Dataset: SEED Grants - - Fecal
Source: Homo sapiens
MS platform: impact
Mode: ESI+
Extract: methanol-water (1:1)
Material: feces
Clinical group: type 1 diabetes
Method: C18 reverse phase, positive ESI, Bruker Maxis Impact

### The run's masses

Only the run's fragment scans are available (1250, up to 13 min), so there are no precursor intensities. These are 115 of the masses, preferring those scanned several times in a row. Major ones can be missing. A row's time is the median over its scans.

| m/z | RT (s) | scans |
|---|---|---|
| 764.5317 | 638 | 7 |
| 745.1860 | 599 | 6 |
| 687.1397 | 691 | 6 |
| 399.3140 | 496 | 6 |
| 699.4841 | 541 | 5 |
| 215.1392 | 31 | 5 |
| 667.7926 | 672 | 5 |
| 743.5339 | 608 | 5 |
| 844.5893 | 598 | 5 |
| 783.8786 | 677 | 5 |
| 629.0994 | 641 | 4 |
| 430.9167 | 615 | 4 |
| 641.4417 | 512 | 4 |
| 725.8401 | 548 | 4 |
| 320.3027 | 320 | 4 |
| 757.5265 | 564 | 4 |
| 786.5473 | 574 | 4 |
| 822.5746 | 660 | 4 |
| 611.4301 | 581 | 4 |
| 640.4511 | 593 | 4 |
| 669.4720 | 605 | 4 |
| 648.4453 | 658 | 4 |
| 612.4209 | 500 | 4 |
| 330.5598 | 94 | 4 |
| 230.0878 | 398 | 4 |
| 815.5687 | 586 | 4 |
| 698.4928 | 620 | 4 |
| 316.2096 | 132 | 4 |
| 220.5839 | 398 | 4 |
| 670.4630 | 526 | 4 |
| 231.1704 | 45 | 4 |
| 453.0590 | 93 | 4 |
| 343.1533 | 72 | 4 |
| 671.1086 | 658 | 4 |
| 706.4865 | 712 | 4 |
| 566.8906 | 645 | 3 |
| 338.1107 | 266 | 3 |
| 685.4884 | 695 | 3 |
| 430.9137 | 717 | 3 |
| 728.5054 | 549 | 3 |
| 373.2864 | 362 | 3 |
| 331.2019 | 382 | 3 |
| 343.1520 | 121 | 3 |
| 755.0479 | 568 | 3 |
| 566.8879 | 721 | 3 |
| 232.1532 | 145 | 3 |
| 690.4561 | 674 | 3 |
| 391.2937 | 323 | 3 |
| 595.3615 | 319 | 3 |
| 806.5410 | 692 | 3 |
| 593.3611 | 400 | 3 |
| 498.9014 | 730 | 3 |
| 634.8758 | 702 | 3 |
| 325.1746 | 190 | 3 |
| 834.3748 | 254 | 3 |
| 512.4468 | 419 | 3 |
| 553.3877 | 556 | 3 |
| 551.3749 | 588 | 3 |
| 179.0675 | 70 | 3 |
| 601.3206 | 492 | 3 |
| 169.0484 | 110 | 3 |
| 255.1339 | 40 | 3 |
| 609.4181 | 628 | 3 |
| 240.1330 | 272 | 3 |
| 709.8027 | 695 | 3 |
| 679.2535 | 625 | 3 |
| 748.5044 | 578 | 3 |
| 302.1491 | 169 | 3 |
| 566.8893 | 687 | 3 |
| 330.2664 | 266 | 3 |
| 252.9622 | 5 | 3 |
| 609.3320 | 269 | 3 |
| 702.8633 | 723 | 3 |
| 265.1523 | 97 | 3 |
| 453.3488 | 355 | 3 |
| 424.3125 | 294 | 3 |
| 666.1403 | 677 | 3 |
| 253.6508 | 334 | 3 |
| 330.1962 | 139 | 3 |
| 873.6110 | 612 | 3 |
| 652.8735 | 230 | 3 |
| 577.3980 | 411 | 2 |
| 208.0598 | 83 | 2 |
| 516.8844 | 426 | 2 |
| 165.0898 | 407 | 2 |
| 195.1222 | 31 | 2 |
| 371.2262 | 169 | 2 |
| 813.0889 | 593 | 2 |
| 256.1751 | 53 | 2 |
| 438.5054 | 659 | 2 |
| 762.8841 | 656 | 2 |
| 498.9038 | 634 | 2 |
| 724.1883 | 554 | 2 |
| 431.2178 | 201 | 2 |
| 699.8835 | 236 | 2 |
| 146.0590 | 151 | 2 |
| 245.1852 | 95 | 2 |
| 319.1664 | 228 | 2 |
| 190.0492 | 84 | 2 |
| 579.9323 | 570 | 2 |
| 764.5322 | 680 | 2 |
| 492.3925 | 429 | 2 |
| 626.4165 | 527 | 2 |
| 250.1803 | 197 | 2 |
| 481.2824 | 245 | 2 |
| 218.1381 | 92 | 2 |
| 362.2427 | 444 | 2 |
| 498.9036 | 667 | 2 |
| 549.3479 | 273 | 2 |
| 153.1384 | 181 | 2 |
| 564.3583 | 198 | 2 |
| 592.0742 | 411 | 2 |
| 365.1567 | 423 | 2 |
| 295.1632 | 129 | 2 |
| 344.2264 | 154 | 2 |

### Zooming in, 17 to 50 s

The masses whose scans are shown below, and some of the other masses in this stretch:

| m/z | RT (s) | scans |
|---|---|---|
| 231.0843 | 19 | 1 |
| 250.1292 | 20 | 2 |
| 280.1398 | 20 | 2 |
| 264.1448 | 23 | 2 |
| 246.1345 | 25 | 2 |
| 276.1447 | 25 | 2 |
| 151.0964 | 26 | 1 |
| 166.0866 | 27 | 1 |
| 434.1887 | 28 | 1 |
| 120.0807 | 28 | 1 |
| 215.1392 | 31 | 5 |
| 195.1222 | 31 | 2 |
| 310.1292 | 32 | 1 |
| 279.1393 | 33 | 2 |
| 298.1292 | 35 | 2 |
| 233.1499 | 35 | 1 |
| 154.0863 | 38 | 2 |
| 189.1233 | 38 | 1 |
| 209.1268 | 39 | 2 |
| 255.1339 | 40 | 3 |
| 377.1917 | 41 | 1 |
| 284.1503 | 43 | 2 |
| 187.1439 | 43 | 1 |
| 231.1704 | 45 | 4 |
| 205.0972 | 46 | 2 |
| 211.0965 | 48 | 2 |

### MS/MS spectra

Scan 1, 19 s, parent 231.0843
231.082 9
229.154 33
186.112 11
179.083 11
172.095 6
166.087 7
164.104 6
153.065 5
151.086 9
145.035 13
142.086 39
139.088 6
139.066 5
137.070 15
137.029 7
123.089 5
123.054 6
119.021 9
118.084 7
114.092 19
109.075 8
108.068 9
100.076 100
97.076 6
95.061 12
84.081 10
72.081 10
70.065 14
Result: Fragments with one fitting formula: 139.088 C7H11N2O+, 97.076 C5H9N2+, 84.081 C5H10N+, 72.081 C4H10N+, 70.065 C4H8N+. Formula: undetermined. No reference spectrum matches.

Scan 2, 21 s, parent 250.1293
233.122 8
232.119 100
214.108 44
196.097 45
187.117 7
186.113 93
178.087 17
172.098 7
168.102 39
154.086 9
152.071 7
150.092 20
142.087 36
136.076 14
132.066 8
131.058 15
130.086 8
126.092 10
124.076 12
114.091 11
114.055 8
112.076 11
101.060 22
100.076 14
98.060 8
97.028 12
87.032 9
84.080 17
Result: C10H20NO6+; most likely C10H19NO6 as [M+H]+. No structure assigned. (p = 0.90).
Candidates for C10H19NO6 [M+H]+, with the chance of each: CC(C)C(NCC1(O)OCC(O)C1O)C(=O)O (in silico) 12%; CC(C)C(NCC(=O)C(O)C(O)CO)C(=O)O 8%; none of these 80%
Peak formulas, by exact mass: 84.080 C5H10N+; 97.028 C5H5O2+; 98.060 C5H8NO+; 100.076 C5H10NO+; 101.060 C5H9O2+; 112.076 C6H10NO+; 114.055 C5H8NO2+; 114.091 C6H12NO+; 124.076 C7H10NO+; 126.092 C7H12NO+; 130.086 C6H12NO2+; 132.066 C5H10NO3+; 136.076 C8H10NO+; 142.087 C7H12NO2+; 150.092 C9H12NO+; 152.071 C8H10NO2+; 154.086 C8H12NO2+; 168.102 C9H14NO2+; 172.098 C8H14NO3+ (loss of C2H6O3); 178.087 C10H12NO2+; 186.113 C9H16NO3+ (loss of CH2O2 + H2O); 196.097 C10H14NO3+ (loss of 3 H2O); 214.108 C10H16NO4+ (loss of 2 H2O); 232.119 C10H18NO5+ (loss of H2O)

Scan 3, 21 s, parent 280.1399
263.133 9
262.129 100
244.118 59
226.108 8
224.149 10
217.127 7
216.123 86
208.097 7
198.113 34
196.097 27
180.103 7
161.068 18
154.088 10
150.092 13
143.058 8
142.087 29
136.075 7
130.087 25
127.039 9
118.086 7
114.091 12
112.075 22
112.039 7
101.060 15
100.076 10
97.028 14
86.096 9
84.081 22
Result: C11H22NO7+; most likely C11H21NO7 as [M+H]+. No structure assigned. (p = 0.99). Class: Carboxylic acids and derivatives.
Candidates for C11H21NO7 [M+H]+, with the chance of each: N-(1-deoxy-fructopyranos-1-yl)-valine betaine, CC(C)C(NCC1(O)OCC(O)C(O)C1O)C(=O)O 10%; N-(1-Deoxy-1-fructosyl)valine, CC(C)C(NCC1(O)OC(CO)C(O)C1O)C(=O)O 9%; CC(C)C(NCC(=O)C(O)C(O)C(O)CO)C(=O)O 4%; none of these 77%
Peak formulas, by exact mass: 84.081 C5H10N+; 86.096 C5H12N+; 97.028 C5H5O2+; 100.076 C5H10NO+; 101.060 C5H9O2+; 112.039 C5H6NO2+; 112.075 C6H10NO+; 114.091 C6H12NO+; 118.086 C5H12NO2+; 127.039 C6H7O3+; 130.087 C6H12NO2+; 136.075 C8H10NO+; 142.087 C7H12NO2+; 150.092 C9H12NO+; 154.088 C8H12NO2+; 180.103 C10H14NO2+; 196.097 C10H14NO3+; 198.113 C10H16NO3+; 208.097 C11H14NO3+; 216.123 C10H18NO4+ (loss of CH2O2 + H2O); 224.149 C9H22NO5+ (loss of C2O2); 226.108 C11H16NO4+ (loss of 3 H2O); 244.118 C11H18NO5+ (loss of 2 H2O); 262.129 C11H20NO6+ (loss of H2O)

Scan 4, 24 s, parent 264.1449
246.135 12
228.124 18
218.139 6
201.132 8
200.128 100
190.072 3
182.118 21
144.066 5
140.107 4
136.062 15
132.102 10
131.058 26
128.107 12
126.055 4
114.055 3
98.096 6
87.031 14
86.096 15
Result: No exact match. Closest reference: a known compound, CC(C)(C)C(N)C(=O)OCC(=O)C(O)C(O)C(O)CO ([M+H]+ 294.1547), shifted by -30.0106 (-CH2O). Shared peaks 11, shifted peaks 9. That gives C11H21NO6 ([M+H]+). The scaffold is a hypothesis.
Peak formulas, by exact mass: 86.096 C5H12N+; 98.096 C6H12N+; 126.055 C6H8NO2+; 128.107 C7H14NO+; 132.102 C6H14NO2+; 140.107 C8H14NO+; 182.118 C10H16NO2+; 200.128 C10H18NO3+ (loss of CH2O2 + H2O); 218.139 C10H20NO4+ (loss of CH2O2); 228.124 C11H18NO4+ (loss of 2 H2O); 246.135 C11H20NO5+ (loss of H2O)

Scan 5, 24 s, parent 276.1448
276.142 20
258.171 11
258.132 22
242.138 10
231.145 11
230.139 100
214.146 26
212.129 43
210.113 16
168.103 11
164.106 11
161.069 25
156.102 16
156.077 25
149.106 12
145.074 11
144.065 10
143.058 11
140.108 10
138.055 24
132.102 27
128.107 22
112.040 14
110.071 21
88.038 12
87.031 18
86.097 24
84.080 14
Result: Composition C12H22NO6+; not identified further. (p = 1.00). Class: Carboxylic acids and derivatives.
Candidates for C12H23NO7 [M+H-H2O]+, with the chance of each: CC(C)CC(NCC(=O)C(O)C(O)C(O)CO)C(=O)O 17%; CC(C)CC(NC(C=O)C(O)C(O)C(O)CO)C(=O)O 16%; none of these 67%
Peak formulas, by exact mass: 84.080 C5H10N+; 86.097 C5H12N+; 88.038 C3H6NO2+; 112.040 C5H6NO2+; 128.107 C7H14NO+; 132.102 C6H14NO2+; 138.055 C7H8NO2+; 140.108 C8H14NO+; 144.065 C6H10NO3+; 156.102 C8H14NO2+; 164.106 C10H14NO+; 168.103 C9H14NO2+; 210.113 C11H16NO3+; 212.129 C11H18NO3+ (loss of CH2O2 + H2O); 214.146 C11H20NO3+ (loss of CH2O3); 230.139 C11H20NO4+ (loss of CH2O2); 258.132 C12H20NO5+ (loss of H2O); 276.142 C12H22NO6+ precursor

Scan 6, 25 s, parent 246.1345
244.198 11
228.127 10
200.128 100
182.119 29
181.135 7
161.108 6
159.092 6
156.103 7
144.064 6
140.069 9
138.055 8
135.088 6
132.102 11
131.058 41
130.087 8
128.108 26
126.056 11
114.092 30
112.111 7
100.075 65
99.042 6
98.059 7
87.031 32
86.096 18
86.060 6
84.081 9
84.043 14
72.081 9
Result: Comes out with scan 4, and the two masses fit one molecule, C11H21NO6, as [M+H]+ there and [M+H-H2O]+ here. So this ion is probably C11H20NO5+.
Peak formulas, by exact mass: 72.081 C4H10N+; 84.043 C4H6NO+; 84.081 C5H10N+; 86.060 C4H8NO+; 86.096 C5H12N+; 98.059 C5H8NO+; 99.042 C5H7O2+; 100.075 C5H10NO+; 112.111 C7H14N+; 114.092 C6H12NO+; 126.056 C6H8NO2+; 128.108 C7H14NO+; 130.087 C6H12NO2+; 132.102 C6H14NO2+; 140.069 C7H10NO2+; 144.064 C6H10NO3+; 156.103 C8H14NO2+ (loss of C3H6O3); 200.128 C10H18NO3+ (loss of CH2O2)

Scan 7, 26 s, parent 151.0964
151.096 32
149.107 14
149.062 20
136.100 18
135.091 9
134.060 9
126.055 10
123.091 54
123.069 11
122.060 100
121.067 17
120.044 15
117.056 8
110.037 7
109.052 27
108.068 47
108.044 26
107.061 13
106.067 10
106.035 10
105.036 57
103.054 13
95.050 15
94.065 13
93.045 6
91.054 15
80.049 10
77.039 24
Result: Composition C6H15O4+; not identified further. This scan alone may not settle the call.

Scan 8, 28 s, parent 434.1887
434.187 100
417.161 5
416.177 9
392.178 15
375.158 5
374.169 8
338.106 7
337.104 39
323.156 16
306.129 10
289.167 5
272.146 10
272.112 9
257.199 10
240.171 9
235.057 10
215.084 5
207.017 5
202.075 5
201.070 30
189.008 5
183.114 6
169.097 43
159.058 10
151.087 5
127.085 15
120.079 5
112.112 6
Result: C17H32N5O4S2+; most likely C17H31N5O4S2 as [M+H]+. No structure assigned. This scan alone may not settle the call. (p = 0.81).
Peak formulas, by exact mass: 112.112 C7H14N+; 120.079 C8H10N+; 127.085 C6H11N2O+; 151.087 C8H11N2O+; 159.058 C6H11N2OS+; 169.097 C8H13N2O2+; 183.114 C9H15N2O2+; 189.008 C4H5N4O3S+; 240.171 C12H22N3O2+; 257.199 C12H25N4O2+; 337.104 C16H21N2O2S2+; 374.169 C15H28N5O2S2+ (loss of C2H4O2); 392.178 C15H30N5O3S2+ (loss of C2H2O); 416.177 C17H30N5O3S2+ (loss of H2O); 417.161 C17H29N4O4S2+ (loss of NH3); 434.187 C17H32N5O4S2+ precursor

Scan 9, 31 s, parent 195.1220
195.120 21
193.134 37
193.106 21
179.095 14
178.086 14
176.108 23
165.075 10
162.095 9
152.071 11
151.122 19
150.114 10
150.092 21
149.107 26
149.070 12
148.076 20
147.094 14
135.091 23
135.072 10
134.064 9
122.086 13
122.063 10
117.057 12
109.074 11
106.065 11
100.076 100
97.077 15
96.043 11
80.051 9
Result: Fragments with one fitting formula: 97.077 C5H9N2+. Formula: undetermined. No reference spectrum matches.

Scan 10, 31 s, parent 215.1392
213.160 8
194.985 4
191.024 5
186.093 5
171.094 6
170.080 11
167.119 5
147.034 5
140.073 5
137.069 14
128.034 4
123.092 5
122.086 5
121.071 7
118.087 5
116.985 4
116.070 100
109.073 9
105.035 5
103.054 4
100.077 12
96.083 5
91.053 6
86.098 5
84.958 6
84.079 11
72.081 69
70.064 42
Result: C10H19N2O3+; most likely C10H18N2O3 as [M+H]+. No structure assigned. (p = 0.95). Class: Carboxylic acids and derivatives.
Peak formulas, by exact mass: 70.064 C4H8N+; 72.081 C4H10N+; 84.079 C5H10N+; 86.098 C5H12N+; 91.053 C7H7+; 100.077 C5H10NO+; 103.054 C8H7+; 105.035 C7H5O+; 116.070 C5H10NO2+ (loss of C5H9NO); 118.087 C5H12NO2+ (loss of C5H7NO); 123.092 C7H11N2+ (loss of C3H8O3); 128.034 C5H6NO3+ (loss of C5H13N); 167.119 C9H15N2O+ (loss of CH4O2); 170.080 C8H12NO3+ (loss of C2H7N)

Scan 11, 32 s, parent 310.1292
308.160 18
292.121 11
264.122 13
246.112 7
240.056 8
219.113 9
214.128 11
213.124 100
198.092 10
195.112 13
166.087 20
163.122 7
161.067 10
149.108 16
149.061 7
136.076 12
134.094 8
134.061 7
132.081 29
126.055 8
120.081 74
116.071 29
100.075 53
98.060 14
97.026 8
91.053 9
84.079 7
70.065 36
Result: C15H20NO6+; most likely C15H19NO6 as [M+H]+. No structure assigned. This scan alone may not settle the call. (p = 0.79).
Peak formulas, by exact mass: 70.065 C4H8N+; 91.053 C7H7+; 97.026 C5H5O2+; 98.060 C5H8NO+; 100.075 C5H10NO+; 116.071 C5H10NO2+; 120.081 C8H10N+; 126.055 C6H8NO2+; 132.081 C9H10N+; 134.061 C8H8NO+; 136.076 C8H10NO+; 166.087 C9H12NO2+; 198.092 C13H12NO+; 246.112 C14H16NO3+ (loss of CH2O2 + H2O); 264.122 C14H18NO4+ (loss of CH2O2); 292.121 C15H18NO5+ (loss of H2O)

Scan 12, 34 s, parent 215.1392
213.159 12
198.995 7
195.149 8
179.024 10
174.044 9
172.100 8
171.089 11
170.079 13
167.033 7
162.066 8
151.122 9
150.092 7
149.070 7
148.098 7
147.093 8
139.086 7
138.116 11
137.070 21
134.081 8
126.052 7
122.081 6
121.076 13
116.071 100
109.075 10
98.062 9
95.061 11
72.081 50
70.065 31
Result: C10H19N2O3+; most likely C10H18N2O3 as [M+H]+. No structure assigned. (p = 0.98). Class: Carboxylic acids and derivatives.
Candidates for C10H18N2O3 [M+H]+, with the chance of each: Valylproline, CC(C)C(N)C(=O)N1CCCC1C(=O)O 40%; none of these 60%
Peak formulas, by exact mass: 70.065 C4H8N+; 72.081 C4H10N+; 95.061 C5H7N2+; 98.062 C5H8NO+; 109.075 C6H9N2+; 116.071 C5H10NO2+ (loss of C5H9NO); 121.076 C7H9N2+; 134.081 C5H12NO3+ (loss of C5H7N); 137.070 C7H9N2O+; 139.086 C7H11N2O+ (loss of C3H8O2); 147.093 C9H11N2+; 148.098 C6H14NO3+ (loss of C4H5N); 149.070 C8H9N2O+; 150.092 C9H12NO+; 151.122 C9H15N2+ (loss of CH2O2 + H2O); 170.079 C8H12NO3+ (loss of C2H7N)

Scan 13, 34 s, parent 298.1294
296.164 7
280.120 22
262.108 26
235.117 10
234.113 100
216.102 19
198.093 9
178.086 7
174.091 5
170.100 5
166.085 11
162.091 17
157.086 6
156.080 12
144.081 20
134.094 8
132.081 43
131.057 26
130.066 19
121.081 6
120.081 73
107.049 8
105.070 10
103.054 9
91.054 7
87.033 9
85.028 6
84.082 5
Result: C14H20NO6+; most likely C14H19NO6 as [M+H]+. No structure assigned. (p = 0.98). Class: Carboxylic acids and derivatives.
Candidates for C14H19NO6 [M+H]+, with the chance of each: O=C(O)C(Cc1ccccc1)NCC1(O)OCC(O)C1O 28%; O=CC(NC(Cc1ccccc1)C(=O)O)C(O)C(O)CO (in silico) 5%; O=C(O)C(Cc1ccccc1)N=CC(O)C(O)C(O)CO (in silico) 3%; none of these 64%
Peak formulas, by exact mass: 84.082 C5H10N+; 85.028 C4H5O2+; 91.054 C7H7+; 103.054 C8H7+; 105.070 C8H9+; 107.049 C7H7O+; 120.081 C8H10N+; 130.066 C9H8N+; 132.081 C9H10N+; 144.081 C10H10N+; 156.080 C11H10N+; 162.091 C10H12NO+; 166.085 C9H12NO2+; 174.091 C11H12NO+; 178.086 C10H12NO2+; 198.093 C13H12NO+; 216.102 C13H14NO2+; 234.113 C13H16NO3+ (loss of CH2O2 + H2O); 262.108 C14H16NO4+ (loss of 2 H2O); 280.120 C14H18NO5+ (loss of H2O)

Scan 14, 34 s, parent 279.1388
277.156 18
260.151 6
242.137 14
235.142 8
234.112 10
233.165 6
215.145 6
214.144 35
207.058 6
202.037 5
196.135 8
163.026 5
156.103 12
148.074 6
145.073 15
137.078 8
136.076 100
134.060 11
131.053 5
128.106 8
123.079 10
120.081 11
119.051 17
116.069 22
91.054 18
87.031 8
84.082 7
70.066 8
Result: Fragments with one fitting formula: 116.069 C5H10NO2+, 84.082 C5H10N+, 70.066 C4H8N+. Formula: undetermined. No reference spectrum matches.

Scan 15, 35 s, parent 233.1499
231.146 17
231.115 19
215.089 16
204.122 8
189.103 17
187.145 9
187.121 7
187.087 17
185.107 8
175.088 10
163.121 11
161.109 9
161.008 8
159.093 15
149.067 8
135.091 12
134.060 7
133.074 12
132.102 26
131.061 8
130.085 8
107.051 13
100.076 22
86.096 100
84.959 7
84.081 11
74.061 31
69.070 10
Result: Tentative composition C10H21N2O4+. (p = 0.80). Class: Carboxylic acids and derivatives.
Peak formulas, by exact mass: 69.070 C5H9+; 74.061 C3H8NO+; 84.081 C5H10N+; 86.096 C5H12N+; 100.076 C5H10NO+; 130.085 C6H12NO2+; 131.061 C8H7N2+; 132.102 C6H14NO2+; 134.060 C8H8NO+; 135.091 C8H11N2+; 187.145 C9H19N2O2+ (loss of CH2O2); 204.122 C9H18NO4+ (loss of CH3N)

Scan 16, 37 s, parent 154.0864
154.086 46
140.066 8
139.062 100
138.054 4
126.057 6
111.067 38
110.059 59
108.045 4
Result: Composition C8H12NO2+; not identified further. (p = 0.99). Class: Pyridines and derivatives.
Peak formulas, by exact mass: 108.045 C6H6NO+ (loss of C2H6O); 110.059 C6H8NO+ (loss of C2H4O); 126.057 C6H8NO2+ (loss of C2H4); 154.086 C8H12NO2+ precursor

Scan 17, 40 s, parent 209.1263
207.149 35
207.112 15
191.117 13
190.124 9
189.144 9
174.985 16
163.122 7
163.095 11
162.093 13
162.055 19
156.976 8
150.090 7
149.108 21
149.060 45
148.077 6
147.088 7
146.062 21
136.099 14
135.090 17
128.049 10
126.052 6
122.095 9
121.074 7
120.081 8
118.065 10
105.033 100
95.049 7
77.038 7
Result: Tentatively N-(5-acetamidopentyl)acetamide, CC(=O)NCCCCCNC(C)=O (C9H18N2O2, [M+Na]+). This ion alone may not settle the call. (p = 0.60).
Peak formulas, by exact mass: 95.049 C6H7O+; 105.033 C7H5O+; 118.065 C8H8N+; 120.081 C8H10N+; 121.074 C5H10N2Na+ (loss of C4H8O2); 126.052 C4H9NNaO2+ (loss of C5H9N); 147.088 C7H12N2Na+ (loss of C2H6O2); 149.108 C9H13N2+; 163.122 C8H16N2Na+ (loss of CH2O2); 191.117 C9H16N2NaO+ (loss of H2O)

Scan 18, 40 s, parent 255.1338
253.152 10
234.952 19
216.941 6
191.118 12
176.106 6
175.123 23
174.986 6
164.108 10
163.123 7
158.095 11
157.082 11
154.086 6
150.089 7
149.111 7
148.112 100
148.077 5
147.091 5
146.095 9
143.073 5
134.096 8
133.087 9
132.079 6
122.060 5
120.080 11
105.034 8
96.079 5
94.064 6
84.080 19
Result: Tentative composition C12H19N2O4+. This scan alone may not settle the call. (p = 0.78).
Peak formulas, by exact mass: 84.080 C5H10N+; 94.064 C6H8N+; 96.079 C6H10N+; 105.034 C7H5O+; 120.080 C8H10N+; 122.060 C7H8NO+; 133.087 C6H13O3+; 134.096 C9H12N+; 146.095 C10H12N+; 147.091 C9H11N2+; 148.077 C9H10NO+; 148.112 C10H14N+; 150.089 C9H12NO+; 154.086 C8H12NO2+; 158.095 C11H12N+; 163.123 C10H15N2+ (loss of C2H4O4); 164.108 C10H14NO+ (loss of C2H5NO3); 175.123 C11H15N2+ (loss of CH4O4); 176.106 C11H14NO+ (loss of CH5NO3); 191.118 C11H15N2O+ (loss of CH2O2 + H2O)

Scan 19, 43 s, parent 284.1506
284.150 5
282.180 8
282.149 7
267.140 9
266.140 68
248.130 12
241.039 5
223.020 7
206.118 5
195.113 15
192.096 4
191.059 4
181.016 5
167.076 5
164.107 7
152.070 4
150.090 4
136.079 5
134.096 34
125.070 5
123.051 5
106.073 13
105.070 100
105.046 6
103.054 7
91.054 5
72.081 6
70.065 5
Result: C14H22NO5+; most likely C14H21NO5 as [M+H]+. No structure assigned. (p = 0.92).
Candidates for C14H21NO5 [M+H]+, with the chance of each: 3,4,5,6-tetrahydroxy-2-(2-phenylethylamino)hexanal, O=CC(NCCc1ccccc1)C(O)C(O)C(O)CO 47%; none of these 53%
Peak formulas, by exact mass: 70.065 C4H8N+; 72.081 C4H10N+; 91.054 C7H7+; 103.054 C8H7+; 105.070 C8H9+; 134.096 C9H12N+; 150.090 C9H12NO+; 152.070 C8H10NO2+; 164.107 C10H14NO+; 206.118 C12H16NO2+ (loss of C2H6O3); 248.130 C14H18NO3+ (loss of 2 H2O); 266.140 C14H20NO4+ (loss of H2O); 284.150 C14H22NO5+ precursor

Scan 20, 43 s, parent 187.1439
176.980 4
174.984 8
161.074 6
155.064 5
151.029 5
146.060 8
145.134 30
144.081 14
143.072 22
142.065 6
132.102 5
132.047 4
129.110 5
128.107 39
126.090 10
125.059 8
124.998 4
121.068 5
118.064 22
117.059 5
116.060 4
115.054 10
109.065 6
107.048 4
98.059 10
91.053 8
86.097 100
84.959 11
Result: Comes out with scan 17, and the two masses fit one molecule, C9H18N2O2, as [M+Na]+ there and [M+H]+ here. Tentatively N-(5-acetamidopentyl)acetamide, CC(=O)NCCCCCNC(C)=O (C9H18N2O2, [M+H]+). (p = 0.63). Class: Carboxylic acids and derivatives.
Candidates for C9H18N2O2 [M+H]+, with the chance of each: N-(5-acetamidopentyl)acetamide, CC(=O)NCCCCCNC(C)=O 63%; none of these 37%
Peak formulas, by exact mass: 86.097 C5H12N+; 91.053 C7H7+; 98.059 C5H8NO+ (loss of C4H11NO); 109.065 C7H9O+; 126.090 C7H12NO+ (loss of C2H7NO); 128.107 C7H14NO+ (loss of C2H5NO); 132.102 C6H14NO2+ (loss of C3H5N); 145.134 C7H17N2O+ (loss of C2H2O)

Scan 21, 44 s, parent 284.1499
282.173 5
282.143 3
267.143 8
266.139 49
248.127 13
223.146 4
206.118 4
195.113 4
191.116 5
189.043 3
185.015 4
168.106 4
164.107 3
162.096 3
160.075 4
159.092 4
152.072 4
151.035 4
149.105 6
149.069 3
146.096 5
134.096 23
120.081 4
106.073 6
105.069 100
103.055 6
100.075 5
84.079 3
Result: Tentatively 3,4,5,6-tetrahydroxy-2-(2-phenylethylamino)hexanal, O=CC(NCCc1ccccc1)C(O)C(O)C(O)CO or a related isomer (C14H21NO5, [M+H]+). (p = 0.51).
Candidates for C14H21NO5 [M+H]+, with the chance of each: 3,4,5,6-tetrahydroxy-2-(2-phenylethylamino)hexanal, O=CC(NCCc1ccccc1)C(O)C(O)C(O)CO 10%; OCC1OC(O)C(NCCc2ccccc2)C(O)C1O (in silico) 4%; none of these 86%
Peak formulas, by exact mass: 100.075 C5H10NO+; 103.055 C8H7+; 105.069 C8H9+; 120.081 C8H10N+; 134.096 C9H12N+; 146.096 C10H12N+; 248.127 C14H18NO3+ (loss of 2 H2O); 266.139 C14H20NO4+ (loss of H2O)

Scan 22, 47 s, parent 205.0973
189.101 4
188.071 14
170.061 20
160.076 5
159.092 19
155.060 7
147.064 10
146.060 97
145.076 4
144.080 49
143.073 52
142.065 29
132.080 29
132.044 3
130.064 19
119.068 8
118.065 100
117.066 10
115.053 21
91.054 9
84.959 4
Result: C11H12N2O2, seen as [M+H]+. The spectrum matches Tryptophan, C(=O)(O)C(N)Cc1c[nH]c2ccccc12 (MSI level 2). A positional isomer or stereoisomer could give the same spectrum.
Peak formulas, by exact mass: 91.054 C7H7+; 115.053 C9H7+ (loss of C2H6N2O2); 117.066 C4H9N2O2+ (loss of C7H4); 118.065 C8H8N+ from *c1c[nH]c2ccccc12; 130.064 C9H8N+ indolylmethyl (quinolinium); 132.080 C9H10N+ from *Cc1c[nH]c2ccccc12; 142.065 C10H8N+ (loss of CH5NO2); 144.080 C10H10N+ (loss of CH3NO2); 146.060 C9H8NO+ (loss of C2H5NO); 159.092 C10H11N2+ tryptophan immonium; 170.061 C11H8NO+ (loss of H2O + NH3); 188.071 C11H10NO2+ (loss of NH3)

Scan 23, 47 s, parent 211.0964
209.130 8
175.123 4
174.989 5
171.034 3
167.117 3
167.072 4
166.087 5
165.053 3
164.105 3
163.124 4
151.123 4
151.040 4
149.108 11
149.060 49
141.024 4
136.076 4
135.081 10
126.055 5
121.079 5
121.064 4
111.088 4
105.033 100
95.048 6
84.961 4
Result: C11H15O4+; most likely C11H14O4 as [M+H]+. No structure assigned. (p = 0.88).
Candidates for C11H14O4 [M+H]+, with the chance of each: 2-(2-Hydroxyethoxy)ethyl benzoate, O=C(OCCOCCO)c1ccccc1 40%; 2-(1-hydroxyethoxy)ethyl benzoate, CC(O)OCCOC(=O)c1ccccc1 5%; 2-(methoxymethoxy)ethyl benzoate, COCOCCOC(=O)c1ccccc1 5%; 2,2-dimethoxyethyl benzoate, COC(COC(=O)c1ccccc1)OC 3%; none of these 47%
Peak formulas, by exact mass: 95.048 C6H7O+; 105.033 C7H5O+; 121.064 C8H9O+ (loss of C3H6O3); 135.081 C9H11O+ (loss of C2H4O3); 149.060 C9H9O2+ (loss of C2H6O2)

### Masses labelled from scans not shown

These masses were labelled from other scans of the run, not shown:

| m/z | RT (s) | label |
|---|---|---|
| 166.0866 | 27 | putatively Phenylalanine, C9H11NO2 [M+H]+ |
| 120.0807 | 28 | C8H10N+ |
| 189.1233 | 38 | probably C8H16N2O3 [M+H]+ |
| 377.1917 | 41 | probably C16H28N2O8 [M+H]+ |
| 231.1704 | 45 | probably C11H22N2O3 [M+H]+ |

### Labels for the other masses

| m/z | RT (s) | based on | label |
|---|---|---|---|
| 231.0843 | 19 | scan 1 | unassigned |
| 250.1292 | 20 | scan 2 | probably C10H19NO6 [M+H]+ |
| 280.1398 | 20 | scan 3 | probably C11H21NO7 [M+H]+ |
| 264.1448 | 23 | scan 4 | probably C11H21NO6 [M+H]+ |
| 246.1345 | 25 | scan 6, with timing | probably [M+H-H2O]+ of the molecule that gives 264.1448 (C11H21NO6) |
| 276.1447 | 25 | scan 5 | C12H22NO6+ |
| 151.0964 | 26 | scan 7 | probably C6H15O4+ |
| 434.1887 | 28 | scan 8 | probably C17H31N5O4S2 [M+H]+ |
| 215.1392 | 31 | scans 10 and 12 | probably C10H18N2O3 [M+H]+ |
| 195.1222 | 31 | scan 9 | unassigned |
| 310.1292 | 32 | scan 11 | probably C15H19NO6 [M+H]+ |
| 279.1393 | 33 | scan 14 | unassigned |
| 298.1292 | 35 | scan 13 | probably C14H19NO6 [M+H]+ |
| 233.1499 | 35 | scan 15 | tentatively C10H21N2O4+ |
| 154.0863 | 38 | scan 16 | C8H12NO2+ |
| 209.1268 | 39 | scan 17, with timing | probably [M+Na]+ of the molecule that gives 187.1439 (tentatively N-(5-acetamidopentyl)acetamide) |
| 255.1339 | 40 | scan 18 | tentatively C12H19N2O4+ |
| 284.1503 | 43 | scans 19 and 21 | tentatively 3,4,5,6-tetrahydroxy-2-(2-phenylethylamino)hexanal or an isomer, C14H21NO5 [M+H]+ |
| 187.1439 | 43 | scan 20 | tentatively N-(5-acetamidopentyl)acetamide, C9H18N2O2 [M+H]+ |
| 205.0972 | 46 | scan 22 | putatively Tryptophan, C11H12N2O2 [M+H]+ |
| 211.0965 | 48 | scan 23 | probably C11H14O4 [M+H]+ |

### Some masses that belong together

- At 23 s, 2 masses probably come from one molecule, C11H21NO6: 264.1448 [M+H]+ and 246.1345 [M+H-H2O]+.
- At 43 s, 2 masses probably come from one molecule, tentatively N-(5-acetamidopentyl)acetamide (C9H18N2O2): 187.1439 [M+H]+ and 209.1268 [M+Na]+.